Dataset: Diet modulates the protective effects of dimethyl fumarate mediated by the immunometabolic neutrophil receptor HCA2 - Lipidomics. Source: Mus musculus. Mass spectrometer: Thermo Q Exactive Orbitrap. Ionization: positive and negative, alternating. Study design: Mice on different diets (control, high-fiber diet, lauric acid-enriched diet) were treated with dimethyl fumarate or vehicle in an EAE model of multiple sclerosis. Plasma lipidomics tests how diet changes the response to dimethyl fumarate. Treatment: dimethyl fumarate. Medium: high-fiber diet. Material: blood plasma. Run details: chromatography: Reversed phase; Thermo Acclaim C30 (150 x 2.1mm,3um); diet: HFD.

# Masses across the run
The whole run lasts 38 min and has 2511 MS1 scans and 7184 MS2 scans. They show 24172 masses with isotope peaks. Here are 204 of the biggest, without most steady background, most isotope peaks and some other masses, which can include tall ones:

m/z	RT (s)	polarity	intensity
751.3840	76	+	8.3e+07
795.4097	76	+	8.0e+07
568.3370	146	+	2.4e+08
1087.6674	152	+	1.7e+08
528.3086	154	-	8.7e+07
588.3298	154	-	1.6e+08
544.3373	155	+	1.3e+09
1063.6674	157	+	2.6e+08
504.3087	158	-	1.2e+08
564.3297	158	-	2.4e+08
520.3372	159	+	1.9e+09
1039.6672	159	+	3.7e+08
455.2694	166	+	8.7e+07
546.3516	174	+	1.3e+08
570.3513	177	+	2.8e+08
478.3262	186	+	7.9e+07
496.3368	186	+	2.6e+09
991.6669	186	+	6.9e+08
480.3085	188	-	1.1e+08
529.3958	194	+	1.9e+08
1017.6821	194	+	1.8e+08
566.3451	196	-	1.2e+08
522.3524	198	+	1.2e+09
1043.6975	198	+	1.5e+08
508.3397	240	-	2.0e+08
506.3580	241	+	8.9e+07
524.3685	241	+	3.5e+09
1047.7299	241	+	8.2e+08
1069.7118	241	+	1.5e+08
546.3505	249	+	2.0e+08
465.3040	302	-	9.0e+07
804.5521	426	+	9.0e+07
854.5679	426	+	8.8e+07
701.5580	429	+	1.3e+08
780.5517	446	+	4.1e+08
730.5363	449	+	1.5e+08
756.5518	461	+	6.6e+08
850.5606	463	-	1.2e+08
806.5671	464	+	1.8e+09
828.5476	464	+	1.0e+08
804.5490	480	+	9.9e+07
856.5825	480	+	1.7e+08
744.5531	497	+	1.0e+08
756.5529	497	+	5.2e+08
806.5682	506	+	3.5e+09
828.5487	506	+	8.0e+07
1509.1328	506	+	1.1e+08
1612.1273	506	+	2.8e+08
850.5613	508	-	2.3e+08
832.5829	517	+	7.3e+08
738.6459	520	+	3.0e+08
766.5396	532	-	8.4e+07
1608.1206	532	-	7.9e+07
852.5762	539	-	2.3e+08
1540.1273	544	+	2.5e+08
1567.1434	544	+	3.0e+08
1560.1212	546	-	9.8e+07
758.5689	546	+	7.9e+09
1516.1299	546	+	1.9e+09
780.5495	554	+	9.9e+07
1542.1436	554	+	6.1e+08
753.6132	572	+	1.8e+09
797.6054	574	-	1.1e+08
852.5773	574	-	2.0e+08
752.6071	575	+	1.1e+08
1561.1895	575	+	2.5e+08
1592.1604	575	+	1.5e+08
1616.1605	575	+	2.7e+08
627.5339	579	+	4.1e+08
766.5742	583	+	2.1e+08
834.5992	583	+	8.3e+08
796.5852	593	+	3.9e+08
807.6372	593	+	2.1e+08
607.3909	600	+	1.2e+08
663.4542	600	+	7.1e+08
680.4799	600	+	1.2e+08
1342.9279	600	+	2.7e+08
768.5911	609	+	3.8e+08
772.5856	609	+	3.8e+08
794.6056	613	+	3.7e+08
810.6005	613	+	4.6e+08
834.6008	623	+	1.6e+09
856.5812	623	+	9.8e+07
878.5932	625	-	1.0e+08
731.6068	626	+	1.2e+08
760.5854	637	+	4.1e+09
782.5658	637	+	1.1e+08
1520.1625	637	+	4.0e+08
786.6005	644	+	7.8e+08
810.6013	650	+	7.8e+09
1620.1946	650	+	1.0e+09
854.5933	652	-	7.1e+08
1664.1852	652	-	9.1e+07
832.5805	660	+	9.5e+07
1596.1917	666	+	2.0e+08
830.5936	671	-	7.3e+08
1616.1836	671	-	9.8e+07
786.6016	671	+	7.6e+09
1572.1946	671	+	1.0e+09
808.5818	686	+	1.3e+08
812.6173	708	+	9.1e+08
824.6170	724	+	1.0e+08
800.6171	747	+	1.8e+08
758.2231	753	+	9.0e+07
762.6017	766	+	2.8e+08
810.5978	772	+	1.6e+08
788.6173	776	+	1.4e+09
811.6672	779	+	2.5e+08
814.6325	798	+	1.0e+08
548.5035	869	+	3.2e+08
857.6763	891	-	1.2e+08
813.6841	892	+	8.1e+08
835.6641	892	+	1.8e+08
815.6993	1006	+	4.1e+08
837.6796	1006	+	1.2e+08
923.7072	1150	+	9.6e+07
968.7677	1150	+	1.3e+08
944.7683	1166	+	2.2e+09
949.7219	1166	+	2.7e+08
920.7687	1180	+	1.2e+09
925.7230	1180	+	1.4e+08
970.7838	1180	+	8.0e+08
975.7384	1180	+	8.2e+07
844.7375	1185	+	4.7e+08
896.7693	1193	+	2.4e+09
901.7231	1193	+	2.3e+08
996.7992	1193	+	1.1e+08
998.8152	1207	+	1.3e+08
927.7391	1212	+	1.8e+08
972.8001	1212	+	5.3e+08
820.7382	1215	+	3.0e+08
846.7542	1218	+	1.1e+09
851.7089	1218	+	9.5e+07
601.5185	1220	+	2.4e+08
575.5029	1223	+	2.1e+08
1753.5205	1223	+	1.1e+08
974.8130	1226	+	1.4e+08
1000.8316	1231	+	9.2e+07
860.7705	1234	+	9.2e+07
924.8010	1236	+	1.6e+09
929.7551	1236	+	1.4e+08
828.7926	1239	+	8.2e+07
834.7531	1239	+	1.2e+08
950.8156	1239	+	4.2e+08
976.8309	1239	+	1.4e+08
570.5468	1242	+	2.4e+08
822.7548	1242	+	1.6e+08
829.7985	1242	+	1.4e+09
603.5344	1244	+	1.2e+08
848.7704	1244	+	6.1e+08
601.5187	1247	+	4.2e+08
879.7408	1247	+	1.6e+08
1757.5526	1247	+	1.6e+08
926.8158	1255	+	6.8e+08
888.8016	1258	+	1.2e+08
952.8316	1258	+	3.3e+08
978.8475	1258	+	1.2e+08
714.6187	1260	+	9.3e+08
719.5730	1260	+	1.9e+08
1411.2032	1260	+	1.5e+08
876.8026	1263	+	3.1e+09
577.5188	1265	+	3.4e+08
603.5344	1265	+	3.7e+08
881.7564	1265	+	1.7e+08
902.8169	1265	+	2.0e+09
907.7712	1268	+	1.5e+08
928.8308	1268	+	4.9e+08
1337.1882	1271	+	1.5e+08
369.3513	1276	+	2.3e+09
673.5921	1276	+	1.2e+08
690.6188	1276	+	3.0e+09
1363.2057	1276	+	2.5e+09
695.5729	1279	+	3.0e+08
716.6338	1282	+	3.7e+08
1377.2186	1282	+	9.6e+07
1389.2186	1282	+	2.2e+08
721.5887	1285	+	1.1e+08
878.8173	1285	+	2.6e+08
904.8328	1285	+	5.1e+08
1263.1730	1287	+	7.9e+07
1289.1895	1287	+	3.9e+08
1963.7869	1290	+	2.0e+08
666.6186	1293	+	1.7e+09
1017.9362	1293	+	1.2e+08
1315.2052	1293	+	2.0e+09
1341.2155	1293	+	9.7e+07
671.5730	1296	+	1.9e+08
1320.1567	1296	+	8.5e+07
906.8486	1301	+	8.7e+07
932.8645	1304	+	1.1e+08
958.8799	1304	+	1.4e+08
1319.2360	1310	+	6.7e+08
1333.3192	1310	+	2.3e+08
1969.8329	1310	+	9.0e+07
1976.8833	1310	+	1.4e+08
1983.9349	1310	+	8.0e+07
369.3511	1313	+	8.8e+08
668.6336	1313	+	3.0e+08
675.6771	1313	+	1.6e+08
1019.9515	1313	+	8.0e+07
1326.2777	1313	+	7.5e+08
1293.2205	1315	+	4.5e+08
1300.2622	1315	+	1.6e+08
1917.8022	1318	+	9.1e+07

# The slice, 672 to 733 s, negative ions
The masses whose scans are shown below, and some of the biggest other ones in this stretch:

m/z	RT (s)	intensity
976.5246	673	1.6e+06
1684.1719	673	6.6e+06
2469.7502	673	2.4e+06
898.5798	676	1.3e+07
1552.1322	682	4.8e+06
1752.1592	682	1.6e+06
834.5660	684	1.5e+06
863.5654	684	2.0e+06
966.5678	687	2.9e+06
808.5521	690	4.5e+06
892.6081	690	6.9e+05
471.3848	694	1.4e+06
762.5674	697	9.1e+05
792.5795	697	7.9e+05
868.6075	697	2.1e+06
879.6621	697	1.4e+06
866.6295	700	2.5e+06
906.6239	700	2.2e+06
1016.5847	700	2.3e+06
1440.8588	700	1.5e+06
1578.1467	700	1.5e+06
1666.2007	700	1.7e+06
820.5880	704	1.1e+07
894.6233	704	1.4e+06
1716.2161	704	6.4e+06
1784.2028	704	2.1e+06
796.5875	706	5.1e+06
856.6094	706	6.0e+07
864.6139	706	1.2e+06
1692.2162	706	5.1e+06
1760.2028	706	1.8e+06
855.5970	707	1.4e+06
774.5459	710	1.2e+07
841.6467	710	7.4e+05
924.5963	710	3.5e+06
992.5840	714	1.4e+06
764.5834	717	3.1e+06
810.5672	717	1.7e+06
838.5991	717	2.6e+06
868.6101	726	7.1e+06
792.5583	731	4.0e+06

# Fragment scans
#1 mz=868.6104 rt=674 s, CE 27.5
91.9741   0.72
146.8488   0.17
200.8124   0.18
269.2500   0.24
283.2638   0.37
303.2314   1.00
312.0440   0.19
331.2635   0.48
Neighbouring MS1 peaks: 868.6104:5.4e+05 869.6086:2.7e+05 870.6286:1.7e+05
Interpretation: Ion formula C48H87NO10P-; adduct and structure open. A better scan would help confirm this.

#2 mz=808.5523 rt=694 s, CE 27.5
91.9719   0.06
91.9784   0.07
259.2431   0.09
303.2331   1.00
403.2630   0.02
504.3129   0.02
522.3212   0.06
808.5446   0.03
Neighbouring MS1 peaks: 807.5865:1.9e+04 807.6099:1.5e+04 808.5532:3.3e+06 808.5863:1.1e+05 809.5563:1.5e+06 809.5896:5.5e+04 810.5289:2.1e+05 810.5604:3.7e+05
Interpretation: Ion C45H79NO9P-, likely [M-H]- of C45H80NO9P; structure open. Confidence 0.83. Likely class: Glycerophospholipids.
Ranked candidates for C45H80NO9P [M-H]-:
  0.19 CCCCCC=CCC=CCC=CCC=CCCCC(=O)OC(COC(C)=O)COP(=O)(O)OCCNC(=O)CCCCCCCCCCCCCCCCC
  0.12 CCCCCC=CCC=CCC=CCC=CCCCC(=O)OCC(COP(=O)(O)OCCNC(=O)CCCCCCCCCCCCCCCCC)OC(C)=O
  0.03 CCCCCC=CCC=CCC=CCC=CCCCC(=O)OCC(COP(=O)(O)OCCNC(=O)CCCCCCC)OC(=O)CCCCCCCCCCC
  0.03 CCCCCC=CCC=CCC=CCC=CCCCC(=O)OCC(COP(=O)(O)OCCNC(=O)CCCCC)OC(=O)CCCCCCCCCCCCC
  0.63 something else
Fragment ions:
  259.2431 C19H31-
  303.2331 C20H31O2-
  522.3212 C25H49NO8P-
  808.5446 precursor

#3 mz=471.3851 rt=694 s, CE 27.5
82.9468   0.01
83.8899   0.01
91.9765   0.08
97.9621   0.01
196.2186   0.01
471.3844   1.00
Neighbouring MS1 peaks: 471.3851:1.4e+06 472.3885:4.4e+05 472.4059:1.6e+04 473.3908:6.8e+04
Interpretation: Tentative composition C31H51O3-.

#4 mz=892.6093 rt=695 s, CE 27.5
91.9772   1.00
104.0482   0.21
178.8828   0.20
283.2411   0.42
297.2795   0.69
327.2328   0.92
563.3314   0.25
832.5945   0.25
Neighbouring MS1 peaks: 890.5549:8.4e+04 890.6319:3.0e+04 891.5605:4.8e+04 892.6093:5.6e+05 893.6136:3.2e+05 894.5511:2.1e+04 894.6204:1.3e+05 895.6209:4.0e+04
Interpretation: [M+HCOO]- of PC 19:0_22:6, C49H86NO8P (rule-based lipid annotation). Double-bond positions are not determined.
Fragment ions:
  297.2795 C19H37O2-

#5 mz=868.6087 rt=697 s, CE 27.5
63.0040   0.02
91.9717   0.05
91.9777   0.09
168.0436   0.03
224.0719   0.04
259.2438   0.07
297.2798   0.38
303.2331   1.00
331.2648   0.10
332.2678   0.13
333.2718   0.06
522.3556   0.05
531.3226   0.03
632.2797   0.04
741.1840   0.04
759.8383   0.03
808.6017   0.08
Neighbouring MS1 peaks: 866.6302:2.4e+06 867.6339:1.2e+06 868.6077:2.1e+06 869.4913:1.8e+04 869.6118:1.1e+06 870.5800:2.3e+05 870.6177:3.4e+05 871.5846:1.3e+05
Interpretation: Ion formula C48H87NO10P-; adduct and structure open. Confidence 1.00.
Fragment ions:
  259.2438 C19H31-
  297.2798 C19H37O2-
  303.2331 C20H31O2-
  331.2648 C22H35O2-
  522.3556 C26H53NO7P-

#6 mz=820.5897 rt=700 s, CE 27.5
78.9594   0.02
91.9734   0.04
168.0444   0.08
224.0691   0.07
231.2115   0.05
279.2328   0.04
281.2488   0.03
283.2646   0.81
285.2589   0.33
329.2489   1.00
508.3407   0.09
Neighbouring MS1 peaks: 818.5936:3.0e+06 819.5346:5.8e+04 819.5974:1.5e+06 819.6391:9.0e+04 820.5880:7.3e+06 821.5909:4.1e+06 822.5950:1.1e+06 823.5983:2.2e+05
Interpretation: Ion C47H83NO8P-, likely [M-H]- of C47H84NO8P; structure open. Confidence 0.96. Likely class: Glycerophospholipids.
Ranked candidates for C47H84NO8P [M-H]-:
  0.22 CCCCCC=CCC=CCC=CCC=CCC=CCCC(=O)OCC(COP(=O)(O)OCCN(C)C)OC(=O)CCCCCCCCCCCCCCCCC
  0.17 CCCCCC=CCC=CCC=CCC=CCC=CCCC(=O)OC(COC(=O)CCCCCCCCCCCCCCCCC)COP(=O)(O)OCCN(C)C
  0.61 something else
Fragment ions:
  168.0444 C4H11NO4P-
  224.0691 C7H15NO5P-
  231.2115 C17H27-
  283.2646 C18H35O2-
  285.2589 C21H33-
  329.2489 C22H33O2-
  508.3407 C25H51NO7P-

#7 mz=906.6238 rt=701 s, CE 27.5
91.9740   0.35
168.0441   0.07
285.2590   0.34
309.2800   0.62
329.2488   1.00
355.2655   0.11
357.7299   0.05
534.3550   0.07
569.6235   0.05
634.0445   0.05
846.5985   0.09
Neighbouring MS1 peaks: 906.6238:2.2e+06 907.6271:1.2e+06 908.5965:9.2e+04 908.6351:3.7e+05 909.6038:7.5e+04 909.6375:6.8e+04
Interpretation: Lipid: PC 20:1_22:5 (C50H88NO8P, [M+HCOO]-).
Fragment ions:
  168.0441 C4H11NO4P-
  285.2590 C21H33-
  309.2800 C20H37O2-
  329.2488 C22H33O2-
  534.3550 C27H53NO7P-
  846.5985 C49H85NO8P- (loss of C2H4O2)

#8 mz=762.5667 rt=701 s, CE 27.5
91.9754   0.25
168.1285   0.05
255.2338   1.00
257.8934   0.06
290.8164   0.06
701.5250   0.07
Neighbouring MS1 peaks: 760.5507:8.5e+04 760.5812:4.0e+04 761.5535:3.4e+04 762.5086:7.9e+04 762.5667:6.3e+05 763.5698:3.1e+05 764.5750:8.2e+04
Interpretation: Tentatively the lipid PC O-32:1 (C40H80NO7P, [M+HCOO]-). Confidence 0.51.
Fragment ions:
  255.2338 C16H31O2-

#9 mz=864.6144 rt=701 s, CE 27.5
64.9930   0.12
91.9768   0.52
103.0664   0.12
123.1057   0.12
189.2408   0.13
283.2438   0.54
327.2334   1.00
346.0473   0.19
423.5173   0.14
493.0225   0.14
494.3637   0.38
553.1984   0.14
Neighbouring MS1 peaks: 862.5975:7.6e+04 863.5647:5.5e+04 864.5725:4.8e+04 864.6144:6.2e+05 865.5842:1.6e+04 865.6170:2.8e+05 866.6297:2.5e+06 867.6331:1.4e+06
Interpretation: Tentatively the lipid PC O-40:6 (C48H86NO7P, [M+HCOO]-). Confidence 0.67.
Fragment ions:
  283.2438 C21H31-

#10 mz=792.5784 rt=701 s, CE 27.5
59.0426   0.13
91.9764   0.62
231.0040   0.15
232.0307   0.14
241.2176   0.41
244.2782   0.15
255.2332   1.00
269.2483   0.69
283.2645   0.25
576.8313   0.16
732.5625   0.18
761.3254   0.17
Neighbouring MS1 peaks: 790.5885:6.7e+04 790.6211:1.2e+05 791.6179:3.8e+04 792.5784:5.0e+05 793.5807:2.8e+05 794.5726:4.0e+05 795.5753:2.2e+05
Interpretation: Fragments are those of a phosphatidylcholine. Mass fits PC 33:0, C41H82NO8P, as [M+HCOO]-. Sum composition; the individual chains are not resolved.
Fragment ions:
  241.2176 C15H29O2-
  255.2332 C16H31O2-
  269.2483 C17H33O2-
  283.2645 C18H35O2-

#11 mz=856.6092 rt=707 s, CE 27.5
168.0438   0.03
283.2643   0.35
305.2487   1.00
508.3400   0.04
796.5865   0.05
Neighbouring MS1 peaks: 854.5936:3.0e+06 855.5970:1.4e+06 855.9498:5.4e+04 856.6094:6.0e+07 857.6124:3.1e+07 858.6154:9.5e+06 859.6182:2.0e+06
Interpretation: Fragments are those of a phosphatidylcholine. Mass fits PC 18:0_20:3, C46H86NO8P, as [M+HCOO]-.
Fragment ions:
  283.2643 C18H35O2-
  305.2487 C20H33O2-
  796.5865 C45H83NO8P- (loss of C2H4O2)

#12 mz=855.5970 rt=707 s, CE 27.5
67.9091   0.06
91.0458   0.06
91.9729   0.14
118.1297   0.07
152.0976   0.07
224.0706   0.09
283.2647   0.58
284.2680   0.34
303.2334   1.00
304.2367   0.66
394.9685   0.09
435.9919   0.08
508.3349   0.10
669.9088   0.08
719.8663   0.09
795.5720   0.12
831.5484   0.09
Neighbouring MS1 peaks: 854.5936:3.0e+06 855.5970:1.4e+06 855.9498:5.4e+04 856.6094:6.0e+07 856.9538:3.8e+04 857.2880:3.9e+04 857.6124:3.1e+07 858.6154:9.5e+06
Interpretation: Likely the lipid PC 38:4 (C46H84NO8P, [M+HCOO]-). What was isolated is the M+1 isotope of that ion. Confidence 0.86.

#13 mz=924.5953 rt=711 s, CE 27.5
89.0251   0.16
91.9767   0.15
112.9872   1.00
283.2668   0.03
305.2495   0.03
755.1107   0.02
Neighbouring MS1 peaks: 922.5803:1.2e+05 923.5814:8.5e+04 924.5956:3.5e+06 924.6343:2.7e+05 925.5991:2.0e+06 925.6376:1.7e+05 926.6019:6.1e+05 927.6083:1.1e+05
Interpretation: Elutes with scan 11, and together they fit one molecule, C46H86NO8P, as [M+HCOO]- there and [M+HCOO+HCOONa]- here. That would make the ion C48H88NNaO12P-.
Fragment ions:
  89.0251 C3H5O3-

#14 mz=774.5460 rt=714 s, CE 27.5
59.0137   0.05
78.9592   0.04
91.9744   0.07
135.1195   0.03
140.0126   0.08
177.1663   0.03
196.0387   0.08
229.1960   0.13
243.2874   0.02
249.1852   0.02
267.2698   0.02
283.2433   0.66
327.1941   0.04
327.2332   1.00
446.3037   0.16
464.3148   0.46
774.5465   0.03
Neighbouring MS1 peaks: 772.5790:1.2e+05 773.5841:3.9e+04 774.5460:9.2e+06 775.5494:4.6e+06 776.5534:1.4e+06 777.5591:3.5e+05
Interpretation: Tentatively the lipid PE O-40:7 (C45H78NO7P, [M-H]-). Confidence 0.57.
Fragment ions:
  59.0137 C2H3O2-
  140.0126 C2H7NO4P-
  196.0387 C5H11NO5P-
  229.1960 C17H25-
  283.2433 C21H31-
  327.1941 C14H32O6P-
  446.3037 C23H45NO5P-
  464.3148 C23H47NO6P-
  774.5465 precursor

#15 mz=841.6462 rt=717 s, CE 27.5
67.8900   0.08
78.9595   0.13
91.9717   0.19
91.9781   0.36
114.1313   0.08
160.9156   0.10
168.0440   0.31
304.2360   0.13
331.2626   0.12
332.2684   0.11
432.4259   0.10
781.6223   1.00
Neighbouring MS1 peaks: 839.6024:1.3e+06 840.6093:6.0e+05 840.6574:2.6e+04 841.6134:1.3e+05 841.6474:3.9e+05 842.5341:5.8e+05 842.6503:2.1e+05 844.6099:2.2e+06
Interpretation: Ion formula C47H90N2O8P-; adduct and structure open. Confidence 0.90.
Fragment ions:
  78.9595 O3P-
  168.0440 C4H11NO4P-
  331.2626 C17H35N2O4-
  432.4259 C29H54NO-
  781.6223 C45H86N2O6P- (loss of C2H4O2)

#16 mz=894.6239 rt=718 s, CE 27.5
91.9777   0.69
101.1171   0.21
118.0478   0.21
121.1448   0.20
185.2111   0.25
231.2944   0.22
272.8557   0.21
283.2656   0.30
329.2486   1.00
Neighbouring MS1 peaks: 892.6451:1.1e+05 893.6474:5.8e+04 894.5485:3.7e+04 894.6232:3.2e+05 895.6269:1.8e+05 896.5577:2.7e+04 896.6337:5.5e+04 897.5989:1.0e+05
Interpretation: Tentative composition C50H89NO10P-. Much of the strong signal is not assigned to this ion.

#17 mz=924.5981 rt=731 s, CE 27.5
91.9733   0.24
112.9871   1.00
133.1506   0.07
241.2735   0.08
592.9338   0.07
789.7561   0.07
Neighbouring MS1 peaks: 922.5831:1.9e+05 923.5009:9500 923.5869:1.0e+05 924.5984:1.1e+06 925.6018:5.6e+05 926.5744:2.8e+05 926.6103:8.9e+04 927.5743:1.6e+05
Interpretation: This mass peaks at the same time as that of scan 11, and the two masses fit one molecule, C46H86NO8P, as [M+HCOO]- there and [M+HCOO+HCOONa]- here. Going by this scan only: Tentatively the lipid PS 42:5 (C48H84NO10P, [M+CH3COO]-). Confidence 0.59.
Fragment ions:
  112.9871 C4HO4-

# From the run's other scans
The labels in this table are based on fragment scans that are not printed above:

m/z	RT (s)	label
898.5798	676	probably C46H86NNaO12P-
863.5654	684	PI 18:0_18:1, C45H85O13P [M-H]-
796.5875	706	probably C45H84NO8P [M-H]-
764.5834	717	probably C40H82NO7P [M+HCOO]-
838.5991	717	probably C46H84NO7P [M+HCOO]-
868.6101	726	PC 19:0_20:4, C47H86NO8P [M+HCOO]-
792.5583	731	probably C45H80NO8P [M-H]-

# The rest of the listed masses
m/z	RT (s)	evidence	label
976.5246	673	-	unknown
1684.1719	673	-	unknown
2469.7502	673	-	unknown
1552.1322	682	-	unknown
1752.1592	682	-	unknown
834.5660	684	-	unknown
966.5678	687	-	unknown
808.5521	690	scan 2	probably C45H80NO9P [M-H]-
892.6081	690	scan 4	PC 19:0_22:6, C49H86NO8P [M+HCOO]-
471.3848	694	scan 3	tentatively C31H51O3-
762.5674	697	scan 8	tentatively PC O-32:1, C40H80NO7P [M+HCOO]-
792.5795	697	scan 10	PC 33:0, C41H82NO8P [M+HCOO]-
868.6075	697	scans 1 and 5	probably C48H87NO10P-
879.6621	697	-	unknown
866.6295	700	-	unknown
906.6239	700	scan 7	PC 20:1_22:5, C50H88NO8P [M+HCOO]-
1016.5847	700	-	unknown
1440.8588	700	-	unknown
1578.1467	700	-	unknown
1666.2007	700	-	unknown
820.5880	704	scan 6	probably C47H84NO8P [M-H]-
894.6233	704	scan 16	tentatively C50H89NO10P- (the spectrum may be mixed)
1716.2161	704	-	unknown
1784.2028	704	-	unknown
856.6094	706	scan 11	PC 18:0_20:3, C46H86NO8P [M+HCOO]-
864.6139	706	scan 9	tentatively PC O-40:6, C48H86NO7P [M+HCOO]-
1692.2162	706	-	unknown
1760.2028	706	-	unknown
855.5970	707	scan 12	perhaps an isotope peak of C47H85NO10P-
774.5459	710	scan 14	tentatively PE O-40:7, C45H78NO7P [M-H]-
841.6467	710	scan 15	C47H90N2O8P-
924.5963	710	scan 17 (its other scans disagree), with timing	tentatively PS 42:5, C48H84NO10P [M+CH3COO]-, though it may just be [M+HCOO+HCOONa]- of the molecule that gives 856.6094 (PC 18:0_20:3)
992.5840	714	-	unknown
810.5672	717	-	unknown